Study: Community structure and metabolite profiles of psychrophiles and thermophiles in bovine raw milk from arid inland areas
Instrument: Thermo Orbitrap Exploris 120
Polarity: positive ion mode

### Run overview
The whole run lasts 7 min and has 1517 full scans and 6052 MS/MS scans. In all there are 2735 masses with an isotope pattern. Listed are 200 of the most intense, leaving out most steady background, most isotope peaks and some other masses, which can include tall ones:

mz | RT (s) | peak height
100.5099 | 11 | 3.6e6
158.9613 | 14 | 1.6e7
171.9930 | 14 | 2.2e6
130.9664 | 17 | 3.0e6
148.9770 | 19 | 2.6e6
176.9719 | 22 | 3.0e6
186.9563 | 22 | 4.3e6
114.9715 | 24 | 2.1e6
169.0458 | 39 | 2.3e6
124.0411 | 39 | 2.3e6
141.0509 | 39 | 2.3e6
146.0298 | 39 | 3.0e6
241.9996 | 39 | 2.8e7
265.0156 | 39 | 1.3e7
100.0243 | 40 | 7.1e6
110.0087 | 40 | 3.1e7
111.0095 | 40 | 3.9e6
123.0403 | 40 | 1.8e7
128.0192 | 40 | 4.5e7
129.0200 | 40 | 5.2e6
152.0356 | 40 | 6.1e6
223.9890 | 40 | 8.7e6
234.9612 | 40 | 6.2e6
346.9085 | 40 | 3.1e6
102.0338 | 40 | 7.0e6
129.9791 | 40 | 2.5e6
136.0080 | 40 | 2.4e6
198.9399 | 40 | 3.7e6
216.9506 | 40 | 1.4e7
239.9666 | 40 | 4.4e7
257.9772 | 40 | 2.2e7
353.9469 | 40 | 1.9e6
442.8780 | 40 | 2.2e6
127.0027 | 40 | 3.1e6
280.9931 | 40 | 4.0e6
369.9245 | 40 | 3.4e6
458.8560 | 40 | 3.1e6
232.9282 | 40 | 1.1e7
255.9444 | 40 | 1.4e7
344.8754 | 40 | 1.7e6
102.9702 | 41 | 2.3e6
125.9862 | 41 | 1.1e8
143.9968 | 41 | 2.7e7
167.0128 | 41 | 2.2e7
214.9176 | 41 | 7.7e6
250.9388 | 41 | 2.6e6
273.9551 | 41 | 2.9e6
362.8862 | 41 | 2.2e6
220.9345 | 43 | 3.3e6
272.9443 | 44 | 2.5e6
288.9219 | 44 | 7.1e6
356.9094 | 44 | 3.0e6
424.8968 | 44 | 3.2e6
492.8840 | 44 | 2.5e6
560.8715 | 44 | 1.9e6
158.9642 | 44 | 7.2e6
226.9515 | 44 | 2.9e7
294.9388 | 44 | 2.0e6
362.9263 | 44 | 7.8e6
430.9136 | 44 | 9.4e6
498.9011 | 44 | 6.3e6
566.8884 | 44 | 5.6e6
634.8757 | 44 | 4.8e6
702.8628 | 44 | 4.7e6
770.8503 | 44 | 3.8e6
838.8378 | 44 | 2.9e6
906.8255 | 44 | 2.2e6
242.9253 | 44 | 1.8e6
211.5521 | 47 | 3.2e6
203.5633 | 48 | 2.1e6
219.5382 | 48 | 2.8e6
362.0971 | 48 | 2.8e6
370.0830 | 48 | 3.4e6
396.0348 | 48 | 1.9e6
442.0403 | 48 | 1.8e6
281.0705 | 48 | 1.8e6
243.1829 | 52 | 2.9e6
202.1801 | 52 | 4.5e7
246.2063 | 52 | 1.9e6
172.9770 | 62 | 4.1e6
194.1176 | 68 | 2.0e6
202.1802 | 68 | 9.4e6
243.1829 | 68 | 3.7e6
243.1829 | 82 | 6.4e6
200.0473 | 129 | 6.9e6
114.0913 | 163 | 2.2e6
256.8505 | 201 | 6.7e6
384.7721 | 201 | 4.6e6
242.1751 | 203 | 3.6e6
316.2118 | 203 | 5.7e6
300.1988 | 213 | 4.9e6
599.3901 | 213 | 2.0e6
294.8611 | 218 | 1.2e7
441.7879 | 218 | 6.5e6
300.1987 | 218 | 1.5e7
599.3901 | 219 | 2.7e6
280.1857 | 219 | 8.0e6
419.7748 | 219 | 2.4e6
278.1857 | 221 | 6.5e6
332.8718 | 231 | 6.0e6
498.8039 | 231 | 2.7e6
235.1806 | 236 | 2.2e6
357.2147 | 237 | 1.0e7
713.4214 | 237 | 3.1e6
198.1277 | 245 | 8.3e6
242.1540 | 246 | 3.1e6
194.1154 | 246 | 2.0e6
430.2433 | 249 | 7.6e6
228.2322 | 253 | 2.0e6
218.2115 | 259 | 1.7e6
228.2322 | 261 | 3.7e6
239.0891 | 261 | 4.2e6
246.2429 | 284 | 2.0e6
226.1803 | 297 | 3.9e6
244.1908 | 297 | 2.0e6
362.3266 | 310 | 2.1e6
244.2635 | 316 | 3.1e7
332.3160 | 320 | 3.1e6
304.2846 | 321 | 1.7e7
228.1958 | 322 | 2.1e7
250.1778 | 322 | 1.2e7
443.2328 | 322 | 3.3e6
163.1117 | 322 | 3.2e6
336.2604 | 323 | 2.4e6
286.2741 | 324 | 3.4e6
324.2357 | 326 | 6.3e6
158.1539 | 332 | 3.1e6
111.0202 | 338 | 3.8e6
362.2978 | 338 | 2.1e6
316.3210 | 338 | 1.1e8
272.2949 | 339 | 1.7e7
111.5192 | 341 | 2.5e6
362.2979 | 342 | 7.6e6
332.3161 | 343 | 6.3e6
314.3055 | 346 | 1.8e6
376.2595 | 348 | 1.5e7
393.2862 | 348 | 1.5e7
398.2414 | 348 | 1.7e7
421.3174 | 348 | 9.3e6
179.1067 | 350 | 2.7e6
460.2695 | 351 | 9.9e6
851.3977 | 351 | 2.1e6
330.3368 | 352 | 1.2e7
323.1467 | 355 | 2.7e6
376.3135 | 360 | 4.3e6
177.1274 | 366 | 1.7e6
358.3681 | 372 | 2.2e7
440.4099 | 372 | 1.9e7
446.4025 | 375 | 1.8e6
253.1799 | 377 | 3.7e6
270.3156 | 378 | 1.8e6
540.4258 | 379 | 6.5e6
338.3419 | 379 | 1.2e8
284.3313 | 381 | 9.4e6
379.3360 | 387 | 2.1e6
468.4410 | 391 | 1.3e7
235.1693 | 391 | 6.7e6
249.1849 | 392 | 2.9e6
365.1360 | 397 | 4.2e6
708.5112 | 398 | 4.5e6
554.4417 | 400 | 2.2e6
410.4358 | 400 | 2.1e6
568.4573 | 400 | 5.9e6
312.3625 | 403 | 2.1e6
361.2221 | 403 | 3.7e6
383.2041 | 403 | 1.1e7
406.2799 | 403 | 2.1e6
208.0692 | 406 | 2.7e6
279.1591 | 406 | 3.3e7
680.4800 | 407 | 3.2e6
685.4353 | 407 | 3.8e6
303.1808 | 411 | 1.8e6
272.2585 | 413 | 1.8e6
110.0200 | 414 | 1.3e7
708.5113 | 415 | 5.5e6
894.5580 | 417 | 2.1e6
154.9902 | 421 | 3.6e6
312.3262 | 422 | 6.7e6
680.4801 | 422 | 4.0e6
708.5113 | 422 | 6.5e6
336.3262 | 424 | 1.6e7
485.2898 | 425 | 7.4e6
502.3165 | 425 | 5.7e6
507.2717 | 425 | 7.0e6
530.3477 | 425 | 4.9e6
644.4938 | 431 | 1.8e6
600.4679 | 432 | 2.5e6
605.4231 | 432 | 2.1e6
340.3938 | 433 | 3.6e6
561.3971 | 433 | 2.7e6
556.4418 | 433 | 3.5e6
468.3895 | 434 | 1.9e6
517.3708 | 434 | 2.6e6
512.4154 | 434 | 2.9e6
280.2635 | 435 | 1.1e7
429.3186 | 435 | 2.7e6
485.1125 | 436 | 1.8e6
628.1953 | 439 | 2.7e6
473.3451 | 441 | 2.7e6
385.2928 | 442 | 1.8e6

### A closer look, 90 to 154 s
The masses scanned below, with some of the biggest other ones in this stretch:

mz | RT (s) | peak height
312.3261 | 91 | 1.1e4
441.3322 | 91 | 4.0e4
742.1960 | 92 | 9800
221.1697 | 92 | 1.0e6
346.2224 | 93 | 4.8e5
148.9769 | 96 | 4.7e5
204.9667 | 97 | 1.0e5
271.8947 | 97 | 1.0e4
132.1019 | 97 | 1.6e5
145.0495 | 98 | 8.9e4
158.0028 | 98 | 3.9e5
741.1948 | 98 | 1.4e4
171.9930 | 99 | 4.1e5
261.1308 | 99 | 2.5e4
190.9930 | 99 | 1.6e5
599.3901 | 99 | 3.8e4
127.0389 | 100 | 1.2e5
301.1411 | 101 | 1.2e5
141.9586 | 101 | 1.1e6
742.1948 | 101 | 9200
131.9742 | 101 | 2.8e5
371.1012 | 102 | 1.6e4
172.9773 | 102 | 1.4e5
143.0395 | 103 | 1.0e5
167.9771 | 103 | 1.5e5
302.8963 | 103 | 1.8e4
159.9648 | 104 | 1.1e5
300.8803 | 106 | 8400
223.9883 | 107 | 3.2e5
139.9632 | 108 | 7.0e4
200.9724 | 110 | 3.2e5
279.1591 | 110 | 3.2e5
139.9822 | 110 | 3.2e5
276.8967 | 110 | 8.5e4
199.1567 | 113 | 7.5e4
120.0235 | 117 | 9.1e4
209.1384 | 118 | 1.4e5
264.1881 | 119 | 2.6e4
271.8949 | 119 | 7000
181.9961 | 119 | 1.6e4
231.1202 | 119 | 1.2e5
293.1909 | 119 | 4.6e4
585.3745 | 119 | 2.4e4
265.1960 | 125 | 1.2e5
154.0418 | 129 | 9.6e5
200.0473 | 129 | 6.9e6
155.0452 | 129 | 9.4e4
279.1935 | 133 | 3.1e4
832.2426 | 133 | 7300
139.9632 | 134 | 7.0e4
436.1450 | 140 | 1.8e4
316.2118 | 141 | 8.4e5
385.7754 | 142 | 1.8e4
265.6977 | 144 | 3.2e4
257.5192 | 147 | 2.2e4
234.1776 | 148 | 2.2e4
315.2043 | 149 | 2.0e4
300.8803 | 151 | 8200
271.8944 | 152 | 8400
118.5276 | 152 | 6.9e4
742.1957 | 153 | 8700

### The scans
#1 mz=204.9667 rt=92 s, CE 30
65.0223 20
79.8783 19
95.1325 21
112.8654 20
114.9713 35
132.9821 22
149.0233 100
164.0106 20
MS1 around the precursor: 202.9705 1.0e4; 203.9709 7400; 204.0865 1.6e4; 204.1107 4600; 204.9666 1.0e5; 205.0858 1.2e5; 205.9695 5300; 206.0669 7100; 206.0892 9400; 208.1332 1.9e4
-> Likely inorganic or metal-containing ion. A better scan would help confirm this. The spectrum may be mixed.

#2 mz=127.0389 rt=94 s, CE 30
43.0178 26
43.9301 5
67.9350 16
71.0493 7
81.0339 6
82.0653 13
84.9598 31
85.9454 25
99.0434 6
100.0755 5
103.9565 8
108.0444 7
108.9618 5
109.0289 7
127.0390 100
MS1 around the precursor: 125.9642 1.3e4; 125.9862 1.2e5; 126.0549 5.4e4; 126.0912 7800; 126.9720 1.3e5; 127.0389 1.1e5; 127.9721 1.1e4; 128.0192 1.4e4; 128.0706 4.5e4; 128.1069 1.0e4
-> The ion is C6H7O3+. The spectrum may be mixed.

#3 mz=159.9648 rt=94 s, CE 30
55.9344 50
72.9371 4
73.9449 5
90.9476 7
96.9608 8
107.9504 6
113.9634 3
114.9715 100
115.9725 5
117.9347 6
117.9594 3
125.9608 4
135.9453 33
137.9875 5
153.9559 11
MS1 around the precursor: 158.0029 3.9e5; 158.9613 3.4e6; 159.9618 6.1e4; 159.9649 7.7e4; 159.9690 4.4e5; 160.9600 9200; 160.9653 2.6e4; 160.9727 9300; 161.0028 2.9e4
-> Likely inorganic or metal-containing ion. The spectrum may be mixed.

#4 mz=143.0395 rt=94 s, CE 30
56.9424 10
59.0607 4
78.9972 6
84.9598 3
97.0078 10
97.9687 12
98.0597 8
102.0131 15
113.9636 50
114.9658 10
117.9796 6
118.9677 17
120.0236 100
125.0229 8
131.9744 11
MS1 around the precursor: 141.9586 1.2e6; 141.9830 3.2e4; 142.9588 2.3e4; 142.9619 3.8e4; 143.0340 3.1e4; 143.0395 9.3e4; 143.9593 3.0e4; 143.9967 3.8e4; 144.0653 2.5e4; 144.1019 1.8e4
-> Small ions: 98.0597 C5H8NO+. Formula: undetermined. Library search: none. The spectrum may be mixed.

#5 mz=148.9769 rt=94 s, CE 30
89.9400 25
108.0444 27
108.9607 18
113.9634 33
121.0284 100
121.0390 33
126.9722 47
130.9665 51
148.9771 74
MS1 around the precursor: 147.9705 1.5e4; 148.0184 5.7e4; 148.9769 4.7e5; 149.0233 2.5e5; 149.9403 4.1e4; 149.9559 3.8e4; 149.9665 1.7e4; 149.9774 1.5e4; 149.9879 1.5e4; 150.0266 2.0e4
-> Reads as iron adduct ion (FeC3H6N2Na+).

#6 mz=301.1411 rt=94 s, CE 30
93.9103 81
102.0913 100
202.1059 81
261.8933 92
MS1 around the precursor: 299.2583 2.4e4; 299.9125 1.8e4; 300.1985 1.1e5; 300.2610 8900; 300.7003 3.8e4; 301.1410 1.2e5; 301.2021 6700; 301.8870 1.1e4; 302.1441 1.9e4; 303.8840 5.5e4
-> The ion is C16H22NaO4+. Another ion of the same compound would help confirm this. Much of the strong signal is not assigned to this ion.

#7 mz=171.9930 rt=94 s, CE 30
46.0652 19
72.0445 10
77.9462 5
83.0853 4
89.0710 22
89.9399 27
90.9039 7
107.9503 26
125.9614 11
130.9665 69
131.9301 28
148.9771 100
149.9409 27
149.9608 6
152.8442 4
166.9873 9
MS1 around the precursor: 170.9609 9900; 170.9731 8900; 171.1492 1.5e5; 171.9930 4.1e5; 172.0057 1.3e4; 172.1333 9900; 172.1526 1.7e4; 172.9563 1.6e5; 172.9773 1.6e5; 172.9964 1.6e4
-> Likely inorganic or metal-containing ion.

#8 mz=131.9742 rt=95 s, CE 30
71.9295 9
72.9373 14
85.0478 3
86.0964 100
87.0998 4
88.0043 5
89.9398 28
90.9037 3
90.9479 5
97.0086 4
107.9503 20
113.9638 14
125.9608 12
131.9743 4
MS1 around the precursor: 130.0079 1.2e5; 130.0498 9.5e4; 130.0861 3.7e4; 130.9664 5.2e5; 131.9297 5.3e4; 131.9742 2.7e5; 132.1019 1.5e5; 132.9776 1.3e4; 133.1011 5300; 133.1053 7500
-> Reads as iron adduct ion (FeC2H6NO2+).

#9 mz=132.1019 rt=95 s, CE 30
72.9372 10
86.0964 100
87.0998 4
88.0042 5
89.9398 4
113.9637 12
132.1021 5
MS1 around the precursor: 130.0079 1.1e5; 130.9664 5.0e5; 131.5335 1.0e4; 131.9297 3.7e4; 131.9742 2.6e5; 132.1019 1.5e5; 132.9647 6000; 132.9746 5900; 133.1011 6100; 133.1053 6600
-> [M+H]+ of C6H13NO2; a weak lead is Isoleucine, CCC(C)C(N)C(=O)O or something close to it. Class: Carboxylic acids and derivatives. The spectrum may be mixed.
Annotated peaks: 132.1021 precursor; 86.0964 C5H12N+

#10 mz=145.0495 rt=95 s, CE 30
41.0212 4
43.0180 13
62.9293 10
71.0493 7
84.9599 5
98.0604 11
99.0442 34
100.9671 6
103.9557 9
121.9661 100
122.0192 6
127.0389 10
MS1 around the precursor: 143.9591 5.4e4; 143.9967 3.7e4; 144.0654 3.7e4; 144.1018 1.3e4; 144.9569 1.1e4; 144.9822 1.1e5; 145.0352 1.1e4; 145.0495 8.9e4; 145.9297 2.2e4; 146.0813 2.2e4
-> The ion is C6H9O4+. Much of the strong signal is not assigned to this ion. The spectrum may be mixed.

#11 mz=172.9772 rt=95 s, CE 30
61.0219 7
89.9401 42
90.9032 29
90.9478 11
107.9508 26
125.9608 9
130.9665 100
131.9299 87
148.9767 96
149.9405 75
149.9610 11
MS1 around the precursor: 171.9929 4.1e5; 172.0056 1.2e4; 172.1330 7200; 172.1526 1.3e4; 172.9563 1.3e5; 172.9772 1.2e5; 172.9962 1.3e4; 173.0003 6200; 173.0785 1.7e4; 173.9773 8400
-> Likely inorganic or metal-containing ion. The spectrum may be mixed.

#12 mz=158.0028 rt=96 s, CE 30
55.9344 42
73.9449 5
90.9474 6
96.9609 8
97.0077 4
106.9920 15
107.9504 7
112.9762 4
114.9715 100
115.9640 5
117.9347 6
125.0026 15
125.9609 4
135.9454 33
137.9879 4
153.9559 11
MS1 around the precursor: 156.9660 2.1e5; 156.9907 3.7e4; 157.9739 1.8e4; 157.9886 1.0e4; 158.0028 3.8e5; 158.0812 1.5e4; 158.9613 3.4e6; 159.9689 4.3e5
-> Likely inorganic or metal-containing ion.

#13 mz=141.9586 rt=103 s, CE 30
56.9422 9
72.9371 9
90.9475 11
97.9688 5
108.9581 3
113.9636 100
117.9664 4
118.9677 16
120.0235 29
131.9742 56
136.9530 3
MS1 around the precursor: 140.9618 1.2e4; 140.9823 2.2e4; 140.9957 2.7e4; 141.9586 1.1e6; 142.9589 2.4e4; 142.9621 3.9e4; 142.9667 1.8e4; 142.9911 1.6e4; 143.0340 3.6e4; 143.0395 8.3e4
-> Likely inorganic or metal-containing ion.

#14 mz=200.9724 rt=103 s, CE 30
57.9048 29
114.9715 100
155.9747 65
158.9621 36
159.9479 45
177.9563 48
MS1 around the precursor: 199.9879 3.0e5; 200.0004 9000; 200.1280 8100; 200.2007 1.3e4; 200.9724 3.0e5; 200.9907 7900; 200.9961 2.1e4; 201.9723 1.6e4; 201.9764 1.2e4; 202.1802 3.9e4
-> Likely inorganic or metal-containing ion.

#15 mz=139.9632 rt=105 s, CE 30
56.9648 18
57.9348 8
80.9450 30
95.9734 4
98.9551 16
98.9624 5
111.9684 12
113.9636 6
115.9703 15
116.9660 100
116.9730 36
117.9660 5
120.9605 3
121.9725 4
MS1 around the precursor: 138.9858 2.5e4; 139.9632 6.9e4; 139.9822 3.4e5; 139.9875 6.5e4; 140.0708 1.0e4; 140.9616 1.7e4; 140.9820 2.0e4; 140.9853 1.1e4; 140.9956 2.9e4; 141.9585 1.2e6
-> Likely inorganic or metal-containing ion. The spectrum may be mixed.

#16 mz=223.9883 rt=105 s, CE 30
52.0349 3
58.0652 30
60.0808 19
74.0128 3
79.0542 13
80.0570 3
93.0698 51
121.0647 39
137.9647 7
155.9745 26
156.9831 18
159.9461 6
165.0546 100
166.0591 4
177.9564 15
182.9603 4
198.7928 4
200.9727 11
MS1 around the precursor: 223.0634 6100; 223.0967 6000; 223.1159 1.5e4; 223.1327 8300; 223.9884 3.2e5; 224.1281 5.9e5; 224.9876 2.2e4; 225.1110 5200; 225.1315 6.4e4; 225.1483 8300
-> Formula: undetermined. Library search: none. The spectrum may be mixed.

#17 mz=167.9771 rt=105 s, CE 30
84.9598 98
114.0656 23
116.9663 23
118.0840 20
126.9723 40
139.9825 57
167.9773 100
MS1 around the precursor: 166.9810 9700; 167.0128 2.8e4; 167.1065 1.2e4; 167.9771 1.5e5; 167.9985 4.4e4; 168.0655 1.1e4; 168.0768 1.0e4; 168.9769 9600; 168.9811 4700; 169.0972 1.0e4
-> Likely inorganic or metal-containing ion.

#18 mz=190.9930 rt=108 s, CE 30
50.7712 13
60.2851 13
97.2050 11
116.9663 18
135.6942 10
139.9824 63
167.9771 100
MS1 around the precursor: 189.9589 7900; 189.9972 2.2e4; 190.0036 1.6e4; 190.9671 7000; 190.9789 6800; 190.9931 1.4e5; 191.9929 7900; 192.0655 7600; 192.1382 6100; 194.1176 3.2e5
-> Likely inorganic or metal-containing ion.

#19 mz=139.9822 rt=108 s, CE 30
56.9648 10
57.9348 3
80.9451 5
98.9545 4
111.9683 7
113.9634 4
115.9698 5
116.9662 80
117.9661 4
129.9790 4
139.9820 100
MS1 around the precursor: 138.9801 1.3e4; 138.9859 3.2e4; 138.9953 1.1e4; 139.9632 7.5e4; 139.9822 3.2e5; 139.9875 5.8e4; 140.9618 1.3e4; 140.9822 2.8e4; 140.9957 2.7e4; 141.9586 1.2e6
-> Likely inorganic or metal-containing ion. A better scan would help confirm this.

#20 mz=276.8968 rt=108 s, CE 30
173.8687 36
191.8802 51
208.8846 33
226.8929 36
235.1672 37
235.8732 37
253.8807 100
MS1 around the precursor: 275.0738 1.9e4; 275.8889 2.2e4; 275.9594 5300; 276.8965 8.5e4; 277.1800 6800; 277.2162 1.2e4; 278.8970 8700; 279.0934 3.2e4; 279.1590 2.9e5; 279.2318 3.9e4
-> Likely inorganic or metal-containing ion.

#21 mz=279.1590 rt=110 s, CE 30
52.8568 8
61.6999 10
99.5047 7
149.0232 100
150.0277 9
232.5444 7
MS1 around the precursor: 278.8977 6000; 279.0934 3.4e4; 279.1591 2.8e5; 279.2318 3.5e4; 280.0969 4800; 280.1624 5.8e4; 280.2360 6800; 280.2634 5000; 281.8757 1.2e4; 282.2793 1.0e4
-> Ion C16H23O4+, likely [M+H]+ of C16H22O4; structure open. Class: Benzene and substituted derivatives. A better scan would help confirm this.
Ranked candidates for C16H22O4 [M+H]+: Dibutyl phthalate, CCCCOC(=O)c1ccccc1C(=O)OCCCC: 37%; Diisobutyl phthalate, CC(C)COC(=O)c1ccccc1C(=O)OCC(C)C: 5%; other: 58%
Annotated peaks: 149.0232 C8H5O3+

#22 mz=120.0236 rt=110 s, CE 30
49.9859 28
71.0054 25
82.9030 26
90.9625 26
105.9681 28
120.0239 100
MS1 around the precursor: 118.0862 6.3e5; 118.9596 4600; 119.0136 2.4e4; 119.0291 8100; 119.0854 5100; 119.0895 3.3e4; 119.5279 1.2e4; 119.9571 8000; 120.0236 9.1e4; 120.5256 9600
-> Likely inorganic or metal-containing ion.

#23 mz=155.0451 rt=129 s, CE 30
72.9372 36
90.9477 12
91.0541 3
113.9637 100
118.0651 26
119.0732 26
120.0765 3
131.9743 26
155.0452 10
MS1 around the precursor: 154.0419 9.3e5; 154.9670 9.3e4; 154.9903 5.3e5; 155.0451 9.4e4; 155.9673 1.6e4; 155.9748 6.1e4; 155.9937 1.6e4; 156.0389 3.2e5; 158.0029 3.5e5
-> The ion is C8H9ClN+. What was isolated is the M+1 isotope of that ion. The spectrum may be mixed.

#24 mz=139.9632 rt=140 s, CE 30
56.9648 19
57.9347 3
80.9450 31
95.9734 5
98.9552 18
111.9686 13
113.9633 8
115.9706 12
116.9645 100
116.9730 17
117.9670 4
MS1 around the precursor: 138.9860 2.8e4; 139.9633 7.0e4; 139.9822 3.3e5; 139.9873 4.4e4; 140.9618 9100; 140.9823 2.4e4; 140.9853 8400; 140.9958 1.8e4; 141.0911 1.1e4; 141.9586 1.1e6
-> Likely inorganic or metal-containing ion. The spectrum may be mixed.

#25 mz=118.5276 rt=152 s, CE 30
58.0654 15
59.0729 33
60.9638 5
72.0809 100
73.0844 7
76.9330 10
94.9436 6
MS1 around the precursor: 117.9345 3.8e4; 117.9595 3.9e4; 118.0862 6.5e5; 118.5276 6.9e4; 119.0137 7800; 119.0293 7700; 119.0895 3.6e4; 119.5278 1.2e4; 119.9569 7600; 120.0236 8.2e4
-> Formula: undetermined. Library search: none. The spectrum may be mixed.

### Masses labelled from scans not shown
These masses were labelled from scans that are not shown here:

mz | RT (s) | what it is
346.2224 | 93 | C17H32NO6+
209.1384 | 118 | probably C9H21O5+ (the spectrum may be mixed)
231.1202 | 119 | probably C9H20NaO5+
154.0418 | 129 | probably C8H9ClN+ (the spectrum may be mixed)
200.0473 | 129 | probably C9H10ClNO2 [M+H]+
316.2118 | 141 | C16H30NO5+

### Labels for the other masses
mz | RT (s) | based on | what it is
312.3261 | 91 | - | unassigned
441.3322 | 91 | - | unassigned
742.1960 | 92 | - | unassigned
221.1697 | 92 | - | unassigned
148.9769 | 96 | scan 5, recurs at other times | probably an iron adduct ion (perhaps background, or a peak's tail)
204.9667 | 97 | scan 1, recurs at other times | probably an inorganic or metal-containing ion (perhaps background, or a peak's tail)
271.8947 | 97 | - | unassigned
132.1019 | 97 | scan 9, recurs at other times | tentatively Isoleucine or an isomer, C6H13NO2 [M+H]+ (the spectrum may be mixed) (perhaps background, or a peak's tail)
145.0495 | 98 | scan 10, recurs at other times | probably C6H9O4+ (the spectrum may be mixed) (perhaps background, or a peak's tail)
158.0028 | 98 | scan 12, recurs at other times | probably an inorganic or metal-containing ion (perhaps background, or a peak's tail)
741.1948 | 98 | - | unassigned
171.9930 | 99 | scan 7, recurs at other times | probably an inorganic or metal-containing ion (perhaps background, or a peak's tail)
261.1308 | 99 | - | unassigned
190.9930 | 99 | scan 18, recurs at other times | probably an inorganic or metal-containing ion (perhaps background, or a peak's tail)
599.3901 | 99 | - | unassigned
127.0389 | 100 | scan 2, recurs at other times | probably C6H7O3+ (the spectrum may be mixed) (perhaps background, or a peak's tail)
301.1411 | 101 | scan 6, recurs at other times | probably C16H22NaO4+ (the spectrum may be mixed) (perhaps background, or a peak's tail)
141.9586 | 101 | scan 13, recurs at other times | probably an inorganic or metal-containing ion (perhaps background, or a peak's tail)
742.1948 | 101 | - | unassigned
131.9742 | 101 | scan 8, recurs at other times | probably an iron adduct ion (perhaps background, or a peak's tail)
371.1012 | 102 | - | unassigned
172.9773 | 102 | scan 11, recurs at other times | probably an inorganic or metal-containing ion (perhaps background, or a peak's tail)
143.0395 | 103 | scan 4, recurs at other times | unassigned (perhaps background, or a peak's tail)
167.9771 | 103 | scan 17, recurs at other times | probably an inorganic or metal-containing ion (perhaps background, or a peak's tail)
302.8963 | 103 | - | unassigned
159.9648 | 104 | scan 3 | probably an inorganic or metal-containing ion
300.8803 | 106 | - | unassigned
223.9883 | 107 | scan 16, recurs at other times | unassigned (perhaps background, or a peak's tail)
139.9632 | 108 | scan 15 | probably an inorganic or metal-containing ion
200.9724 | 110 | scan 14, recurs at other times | probably an inorganic or metal-containing ion (perhaps background, or a peak's tail)
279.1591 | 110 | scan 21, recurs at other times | probably C16H22O4 [M+H]+ (perhaps background, or a peak's tail)
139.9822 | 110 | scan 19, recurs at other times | probably an inorganic or metal-containing ion (perhaps background, or a peak's tail)
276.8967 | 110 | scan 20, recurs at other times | probably an inorganic or metal-containing ion (perhaps background, or a peak's tail)
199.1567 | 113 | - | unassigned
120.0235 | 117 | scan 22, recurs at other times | probably an inorganic or metal-containing ion (perhaps background, or a peak's tail)
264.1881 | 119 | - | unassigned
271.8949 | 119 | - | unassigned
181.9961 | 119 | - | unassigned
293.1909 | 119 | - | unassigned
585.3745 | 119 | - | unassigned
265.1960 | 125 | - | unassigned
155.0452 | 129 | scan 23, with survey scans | probably an isotope peak of 154.0418
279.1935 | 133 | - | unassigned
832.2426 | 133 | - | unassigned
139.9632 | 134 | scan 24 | probably an inorganic or metal-containing ion
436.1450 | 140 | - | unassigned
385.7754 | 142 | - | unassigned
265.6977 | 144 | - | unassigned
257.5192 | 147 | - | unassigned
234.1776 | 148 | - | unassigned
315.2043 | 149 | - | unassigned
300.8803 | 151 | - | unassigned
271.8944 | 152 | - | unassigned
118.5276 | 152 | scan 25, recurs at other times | unassigned (perhaps background, or a peak's tail)
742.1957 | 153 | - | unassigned